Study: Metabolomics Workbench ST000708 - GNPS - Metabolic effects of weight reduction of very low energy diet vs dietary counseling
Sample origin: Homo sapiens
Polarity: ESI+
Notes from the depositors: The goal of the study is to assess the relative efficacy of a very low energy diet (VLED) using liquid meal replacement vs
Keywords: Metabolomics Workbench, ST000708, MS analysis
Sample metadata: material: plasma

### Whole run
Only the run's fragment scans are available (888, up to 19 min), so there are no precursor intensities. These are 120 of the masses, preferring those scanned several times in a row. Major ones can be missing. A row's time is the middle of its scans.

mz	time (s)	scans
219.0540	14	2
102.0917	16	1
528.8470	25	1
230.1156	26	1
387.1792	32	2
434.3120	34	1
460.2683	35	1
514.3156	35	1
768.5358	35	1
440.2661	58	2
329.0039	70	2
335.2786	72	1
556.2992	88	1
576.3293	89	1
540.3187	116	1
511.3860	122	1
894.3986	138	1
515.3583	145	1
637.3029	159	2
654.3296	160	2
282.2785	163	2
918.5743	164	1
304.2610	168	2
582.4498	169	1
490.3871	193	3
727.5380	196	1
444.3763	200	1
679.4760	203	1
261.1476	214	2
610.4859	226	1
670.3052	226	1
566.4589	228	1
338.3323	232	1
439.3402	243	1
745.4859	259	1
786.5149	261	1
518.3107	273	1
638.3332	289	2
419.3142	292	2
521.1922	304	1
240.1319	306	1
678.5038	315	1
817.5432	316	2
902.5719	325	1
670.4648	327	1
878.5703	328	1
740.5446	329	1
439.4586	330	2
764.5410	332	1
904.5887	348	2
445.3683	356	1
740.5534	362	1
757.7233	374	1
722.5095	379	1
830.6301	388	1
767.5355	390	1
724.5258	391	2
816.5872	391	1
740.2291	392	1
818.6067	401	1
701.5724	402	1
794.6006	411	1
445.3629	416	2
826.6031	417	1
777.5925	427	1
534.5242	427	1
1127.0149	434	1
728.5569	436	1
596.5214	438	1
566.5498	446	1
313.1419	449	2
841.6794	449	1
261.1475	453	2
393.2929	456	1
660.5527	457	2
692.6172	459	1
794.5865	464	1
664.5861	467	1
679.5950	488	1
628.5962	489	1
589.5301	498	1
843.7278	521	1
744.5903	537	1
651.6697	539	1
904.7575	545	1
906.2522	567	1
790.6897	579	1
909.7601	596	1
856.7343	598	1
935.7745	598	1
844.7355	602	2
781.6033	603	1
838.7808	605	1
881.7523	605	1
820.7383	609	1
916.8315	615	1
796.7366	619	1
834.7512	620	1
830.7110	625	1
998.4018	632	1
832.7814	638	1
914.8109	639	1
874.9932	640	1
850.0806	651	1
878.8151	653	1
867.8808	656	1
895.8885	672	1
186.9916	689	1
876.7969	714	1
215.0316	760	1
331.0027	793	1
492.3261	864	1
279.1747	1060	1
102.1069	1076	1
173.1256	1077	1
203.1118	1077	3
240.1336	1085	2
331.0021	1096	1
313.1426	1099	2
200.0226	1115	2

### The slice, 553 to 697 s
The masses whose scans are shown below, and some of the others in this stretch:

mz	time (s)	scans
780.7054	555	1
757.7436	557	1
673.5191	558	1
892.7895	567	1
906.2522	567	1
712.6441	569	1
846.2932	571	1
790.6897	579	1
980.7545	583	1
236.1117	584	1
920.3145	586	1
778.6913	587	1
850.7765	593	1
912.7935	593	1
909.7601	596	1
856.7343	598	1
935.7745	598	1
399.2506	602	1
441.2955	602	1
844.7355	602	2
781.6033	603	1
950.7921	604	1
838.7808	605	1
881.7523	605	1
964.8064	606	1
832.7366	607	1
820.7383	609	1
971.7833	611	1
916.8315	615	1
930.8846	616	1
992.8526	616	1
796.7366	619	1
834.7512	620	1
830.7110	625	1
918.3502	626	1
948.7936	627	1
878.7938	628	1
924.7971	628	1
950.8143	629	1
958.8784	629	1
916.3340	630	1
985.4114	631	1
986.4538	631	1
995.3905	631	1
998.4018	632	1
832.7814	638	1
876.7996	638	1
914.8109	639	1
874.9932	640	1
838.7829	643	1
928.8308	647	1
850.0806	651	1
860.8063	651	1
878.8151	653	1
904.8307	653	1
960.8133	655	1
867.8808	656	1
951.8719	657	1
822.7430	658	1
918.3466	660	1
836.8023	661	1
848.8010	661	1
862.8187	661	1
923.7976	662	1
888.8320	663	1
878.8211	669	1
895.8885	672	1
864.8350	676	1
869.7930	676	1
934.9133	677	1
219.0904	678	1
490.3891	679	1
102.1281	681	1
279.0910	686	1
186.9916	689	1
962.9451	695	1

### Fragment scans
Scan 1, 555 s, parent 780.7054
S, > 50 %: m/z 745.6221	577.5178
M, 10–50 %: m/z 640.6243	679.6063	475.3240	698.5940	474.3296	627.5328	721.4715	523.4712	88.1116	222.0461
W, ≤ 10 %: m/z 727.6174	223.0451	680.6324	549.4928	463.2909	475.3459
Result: The ion is C48H94NO6+. A better scan would help confirm this.

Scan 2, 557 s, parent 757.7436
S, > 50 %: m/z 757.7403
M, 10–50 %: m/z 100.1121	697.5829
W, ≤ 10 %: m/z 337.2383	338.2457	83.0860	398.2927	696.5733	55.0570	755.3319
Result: By mass alone: 100.1121 C6H14N+, 83.0860 C6H11+.

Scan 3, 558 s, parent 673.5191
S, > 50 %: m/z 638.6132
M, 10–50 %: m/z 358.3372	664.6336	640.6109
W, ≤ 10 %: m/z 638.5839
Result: Reads as inorganic or metal-containing ion. Confidence 0.65.

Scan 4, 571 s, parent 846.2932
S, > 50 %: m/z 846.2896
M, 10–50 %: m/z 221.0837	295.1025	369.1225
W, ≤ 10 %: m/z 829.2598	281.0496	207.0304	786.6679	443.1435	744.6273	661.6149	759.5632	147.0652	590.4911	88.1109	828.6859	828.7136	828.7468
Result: Reads as siloxane background ion. Confidence 0.95.

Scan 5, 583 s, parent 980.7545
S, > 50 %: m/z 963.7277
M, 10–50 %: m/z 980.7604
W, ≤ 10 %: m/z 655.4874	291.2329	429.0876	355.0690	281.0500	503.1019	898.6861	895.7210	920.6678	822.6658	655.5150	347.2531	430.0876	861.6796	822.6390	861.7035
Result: Tentative composition C58H103NNaO9+. Another ion of the same compound would help confirm this. Confidence 0.69.
Peak formulas, by exact mass:
  980.7604: C58H103NNaO9+ precursor
  963.7277: C58H100NaO9+ loss of NH3
  655.4874: C39H68NaO6+
  291.2329: C19H31O2+

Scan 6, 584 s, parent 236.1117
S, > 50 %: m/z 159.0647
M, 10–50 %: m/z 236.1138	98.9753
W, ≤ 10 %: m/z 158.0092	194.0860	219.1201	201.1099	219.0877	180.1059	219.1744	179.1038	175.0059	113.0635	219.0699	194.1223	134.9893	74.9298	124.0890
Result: [M+NH4]+ of C9H14O6; probably triacetin, CC(=O)OCC(COC(C)=O)OC(C)=O or a near isomer. Confidence 0.77.
Peak formulas, by exact mass:
  236.1138: C9H18NO6+ precursor
  159.0647: C7H11O4+ loss of C2H7NO2
Structure candidates for C9H14O6 [M+NH4]+, most likely first:
  triacetin, CC(=O)OCC(COC(C)=O)OC(C)=O: 0.39
  not listed: 0.61

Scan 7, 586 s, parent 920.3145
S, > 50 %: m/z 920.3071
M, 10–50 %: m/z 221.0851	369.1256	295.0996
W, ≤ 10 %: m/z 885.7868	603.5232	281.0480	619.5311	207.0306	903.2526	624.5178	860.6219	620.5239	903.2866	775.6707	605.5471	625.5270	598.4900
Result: Reads as siloxane background ion. A better scan would help confirm this. Confidence 0.91.

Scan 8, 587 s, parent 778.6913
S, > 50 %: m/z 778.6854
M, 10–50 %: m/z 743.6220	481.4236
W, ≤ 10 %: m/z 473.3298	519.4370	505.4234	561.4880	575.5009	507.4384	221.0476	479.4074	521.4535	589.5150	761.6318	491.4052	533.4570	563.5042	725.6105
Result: The ion is C48H92NO6+. Confidence 0.92.
Peak formulas, by exact mass:
  778.6854: C48H92NO6+ precursor
  589.5150: C38H69O4+ loss of C10H23NO2
  575.5009: C37H67O4+
  563.5042: C36H67O4+
  561.4880: C36H65O4+
  533.4570: C34H61O4+
  521.4535: C33H61O4+
  519.4370: C33H59O4+
  507.4384: C32H59O4+
  505.4234: C32H57O4+
  481.4236: C30H57O4+
  479.4074: C30H55O4+

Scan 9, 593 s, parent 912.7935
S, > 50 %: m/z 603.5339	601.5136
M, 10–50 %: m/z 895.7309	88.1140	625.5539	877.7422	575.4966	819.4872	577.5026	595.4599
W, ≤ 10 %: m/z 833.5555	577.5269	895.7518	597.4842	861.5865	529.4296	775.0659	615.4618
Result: Tentative composition C58H106NO6+. A better scan would help confirm this.

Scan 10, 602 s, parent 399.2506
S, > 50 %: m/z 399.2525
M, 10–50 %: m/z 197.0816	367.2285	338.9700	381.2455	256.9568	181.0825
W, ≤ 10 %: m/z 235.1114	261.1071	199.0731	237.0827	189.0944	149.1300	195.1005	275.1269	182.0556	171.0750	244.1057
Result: Tentative composition C18H40O7P+. A better scan would help confirm this.

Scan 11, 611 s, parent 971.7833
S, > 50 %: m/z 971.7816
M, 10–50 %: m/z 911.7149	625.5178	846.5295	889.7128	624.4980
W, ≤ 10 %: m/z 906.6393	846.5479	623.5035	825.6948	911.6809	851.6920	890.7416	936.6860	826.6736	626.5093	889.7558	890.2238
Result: Tentative composition C63H104NO6+. The selected precursor is its M+1 isotope peak. Confidence 0.85.

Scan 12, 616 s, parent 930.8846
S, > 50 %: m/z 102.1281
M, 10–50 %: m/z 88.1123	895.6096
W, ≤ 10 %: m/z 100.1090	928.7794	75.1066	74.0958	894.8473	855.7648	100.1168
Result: By mass alone: 102.1281 C6H16N+, 88.1123 C5H14N+, 74.0958 C4H12N+.

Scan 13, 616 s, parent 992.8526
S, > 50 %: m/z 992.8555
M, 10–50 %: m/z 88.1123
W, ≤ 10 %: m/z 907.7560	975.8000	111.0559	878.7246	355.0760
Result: By mass alone: 111.0559 C5H7N2O+, 88.1123 C5H14N+.

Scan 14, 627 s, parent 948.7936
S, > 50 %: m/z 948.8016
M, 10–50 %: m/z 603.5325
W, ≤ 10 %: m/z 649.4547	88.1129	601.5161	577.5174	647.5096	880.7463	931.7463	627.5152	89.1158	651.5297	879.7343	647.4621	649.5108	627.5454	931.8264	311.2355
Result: Tentative composition C61H106NO6+. A better scan would help confirm this. Confidence 0.78.
Peak formulas, by exact mass:
  948.8016: C61H106NO6+ precursor
  880.7463: C57H100O6+•
  879.7343: C56H97NO6+•
  651.5297: C43H71O4+
  647.5096: C39H69NO6+•
  627.5454: C45H71O+
  603.5325: C39H71O4+
  601.5161: C39H69O4+
  577.5174: C37H69O4+
  311.2355: C22H31O+

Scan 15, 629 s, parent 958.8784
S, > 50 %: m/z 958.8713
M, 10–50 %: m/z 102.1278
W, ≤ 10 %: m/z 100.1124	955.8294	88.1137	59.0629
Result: Tentative composition C61H116NO6+. A better scan would help confirm this. Confidence 0.82.

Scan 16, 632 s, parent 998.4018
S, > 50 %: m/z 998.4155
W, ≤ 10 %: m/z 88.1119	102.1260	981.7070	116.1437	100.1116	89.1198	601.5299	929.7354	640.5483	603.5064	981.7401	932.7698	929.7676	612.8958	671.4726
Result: By mass alone: 116.1437 C7H18N+, 100.1116 C6H14N+, 88.1119 C5H14N+.

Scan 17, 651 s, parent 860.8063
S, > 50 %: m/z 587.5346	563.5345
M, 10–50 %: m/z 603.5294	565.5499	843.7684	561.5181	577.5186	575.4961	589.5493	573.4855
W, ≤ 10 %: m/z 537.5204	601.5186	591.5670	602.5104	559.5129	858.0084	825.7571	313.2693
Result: Tentative composition C55H106NO5+. Another ion of the same compound would help confirm this.

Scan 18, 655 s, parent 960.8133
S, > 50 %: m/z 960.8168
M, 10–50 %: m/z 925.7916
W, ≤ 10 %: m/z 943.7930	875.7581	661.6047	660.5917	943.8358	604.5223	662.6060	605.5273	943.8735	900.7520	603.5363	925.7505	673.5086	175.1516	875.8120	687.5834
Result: Tentative composition C57H111NNaO8+. Another ion of the same compound would help confirm this.

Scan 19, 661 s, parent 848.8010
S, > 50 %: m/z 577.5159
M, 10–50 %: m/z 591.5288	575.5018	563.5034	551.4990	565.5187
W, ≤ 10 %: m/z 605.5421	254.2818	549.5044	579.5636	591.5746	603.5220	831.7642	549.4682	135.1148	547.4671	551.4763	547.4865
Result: Ion C54H106NO5+, likely [M+NH4]+ of C54H102O5; structure open. A better scan would help confirm this. Confidence 0.77.
Peak formulas, by exact mass:
  577.5159: C37H69O4+
  565.5187: C36H69O4+
  563.5034: C36H67O4+

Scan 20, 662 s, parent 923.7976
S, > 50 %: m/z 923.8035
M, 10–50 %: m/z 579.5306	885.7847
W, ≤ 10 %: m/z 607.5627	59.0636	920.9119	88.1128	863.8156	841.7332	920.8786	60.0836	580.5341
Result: Tentative composition C58H108NaO6+.

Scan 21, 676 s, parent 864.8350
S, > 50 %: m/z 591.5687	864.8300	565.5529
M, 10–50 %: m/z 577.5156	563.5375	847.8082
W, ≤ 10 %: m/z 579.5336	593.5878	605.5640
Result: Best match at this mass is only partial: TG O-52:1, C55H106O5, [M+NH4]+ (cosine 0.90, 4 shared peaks). Losses from the precursor: NH3 to 847.8082.

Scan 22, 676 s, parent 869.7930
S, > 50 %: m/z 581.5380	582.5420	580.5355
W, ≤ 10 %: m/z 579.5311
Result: The ion is C55H106NaO5+. Another ion of the same compound would help confirm this.

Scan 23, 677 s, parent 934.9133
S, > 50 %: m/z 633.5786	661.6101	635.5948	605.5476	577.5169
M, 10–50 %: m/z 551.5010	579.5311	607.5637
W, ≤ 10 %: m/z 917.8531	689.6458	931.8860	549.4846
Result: Tentative composition C60H120NO5+.

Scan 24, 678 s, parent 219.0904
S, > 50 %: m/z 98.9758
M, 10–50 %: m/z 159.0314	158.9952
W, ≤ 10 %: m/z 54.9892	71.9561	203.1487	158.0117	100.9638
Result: Reads as metal adduct ion. Confidence 0.71.

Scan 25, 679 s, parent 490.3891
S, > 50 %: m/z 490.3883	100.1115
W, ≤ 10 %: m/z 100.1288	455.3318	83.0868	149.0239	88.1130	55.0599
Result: Candidate ion formulas, none certain: C30H52NO4+, score 0.34. By mass alone: 100.1115 C6H14N+.

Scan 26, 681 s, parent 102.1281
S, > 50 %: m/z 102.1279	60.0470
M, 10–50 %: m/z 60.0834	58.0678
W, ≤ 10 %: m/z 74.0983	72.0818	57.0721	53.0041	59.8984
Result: Tentative composition C6H16N+.

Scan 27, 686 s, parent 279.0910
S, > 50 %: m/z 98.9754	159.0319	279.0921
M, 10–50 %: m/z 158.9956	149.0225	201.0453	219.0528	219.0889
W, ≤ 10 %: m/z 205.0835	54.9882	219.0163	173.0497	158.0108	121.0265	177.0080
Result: Reads as metal adduct ion. Confidence 0.56.

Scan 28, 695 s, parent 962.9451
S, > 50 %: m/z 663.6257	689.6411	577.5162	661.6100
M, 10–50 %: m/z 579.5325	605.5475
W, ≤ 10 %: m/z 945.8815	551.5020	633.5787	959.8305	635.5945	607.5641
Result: Tentative composition C62H124NO5+.

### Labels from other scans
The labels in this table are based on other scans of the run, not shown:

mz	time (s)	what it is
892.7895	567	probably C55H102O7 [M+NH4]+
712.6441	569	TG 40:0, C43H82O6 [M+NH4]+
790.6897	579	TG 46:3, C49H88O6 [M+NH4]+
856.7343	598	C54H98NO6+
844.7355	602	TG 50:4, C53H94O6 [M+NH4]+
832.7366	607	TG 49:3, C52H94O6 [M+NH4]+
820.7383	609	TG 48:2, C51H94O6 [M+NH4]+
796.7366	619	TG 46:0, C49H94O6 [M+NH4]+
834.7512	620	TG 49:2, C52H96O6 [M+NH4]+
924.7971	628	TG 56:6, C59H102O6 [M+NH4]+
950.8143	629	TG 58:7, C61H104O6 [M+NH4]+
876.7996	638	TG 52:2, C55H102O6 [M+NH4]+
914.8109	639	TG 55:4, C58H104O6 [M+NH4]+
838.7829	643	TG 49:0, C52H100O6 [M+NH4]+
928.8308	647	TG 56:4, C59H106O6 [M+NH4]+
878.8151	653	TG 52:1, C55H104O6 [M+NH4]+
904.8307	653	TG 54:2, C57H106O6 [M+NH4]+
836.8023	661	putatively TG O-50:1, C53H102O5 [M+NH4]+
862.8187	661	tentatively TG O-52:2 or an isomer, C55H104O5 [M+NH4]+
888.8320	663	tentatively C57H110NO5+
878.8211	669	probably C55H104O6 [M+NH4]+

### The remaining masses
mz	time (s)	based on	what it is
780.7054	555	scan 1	probably C48H94NO6+
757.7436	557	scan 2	unknown
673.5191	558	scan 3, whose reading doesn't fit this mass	unknown
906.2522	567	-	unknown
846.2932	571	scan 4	probably a siloxane background ion
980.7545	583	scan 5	tentatively C58H103NNaO9+
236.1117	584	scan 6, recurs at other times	likely triacetin or an isomer, C9H14O6 [M+NH4]+ (perhaps background, or a peak's tail)
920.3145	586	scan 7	probably a siloxane background ion
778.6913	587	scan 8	C48H92NO6+
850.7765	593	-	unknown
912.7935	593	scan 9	tentatively C58H106NO6+
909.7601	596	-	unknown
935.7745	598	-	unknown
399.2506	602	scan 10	tentatively C18H40O7P+
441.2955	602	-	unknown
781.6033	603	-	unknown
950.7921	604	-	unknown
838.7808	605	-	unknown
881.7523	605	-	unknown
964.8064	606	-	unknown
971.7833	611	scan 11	perhaps an isotope peak of C63H104NO6+
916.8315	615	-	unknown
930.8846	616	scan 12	unknown
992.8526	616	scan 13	unknown
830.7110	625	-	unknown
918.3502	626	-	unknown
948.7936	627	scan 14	tentatively C61H106NO6+
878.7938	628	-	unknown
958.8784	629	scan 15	tentatively C61H116NO6+
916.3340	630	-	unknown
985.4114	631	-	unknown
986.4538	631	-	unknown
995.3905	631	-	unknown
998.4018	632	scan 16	unknown
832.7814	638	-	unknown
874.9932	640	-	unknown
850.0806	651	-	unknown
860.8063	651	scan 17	tentatively C55H106NO5+
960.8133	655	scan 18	tentatively C57H111NNaO8+
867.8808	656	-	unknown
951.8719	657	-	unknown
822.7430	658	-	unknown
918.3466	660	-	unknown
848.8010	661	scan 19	probably C54H102O5 [M+NH4]+
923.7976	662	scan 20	tentatively C58H108NaO6+
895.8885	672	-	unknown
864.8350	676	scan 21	unknown
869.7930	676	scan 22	probably C55H106NaO5+
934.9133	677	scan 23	tentatively C60H120NO5+
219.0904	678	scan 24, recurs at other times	probably a metal adduct ion (perhaps background, or a peak's tail)
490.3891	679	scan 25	unknown
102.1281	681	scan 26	tentatively C6H16N+
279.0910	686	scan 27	probably a metal adduct ion
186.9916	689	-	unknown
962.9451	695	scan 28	tentatively C62H124NO5+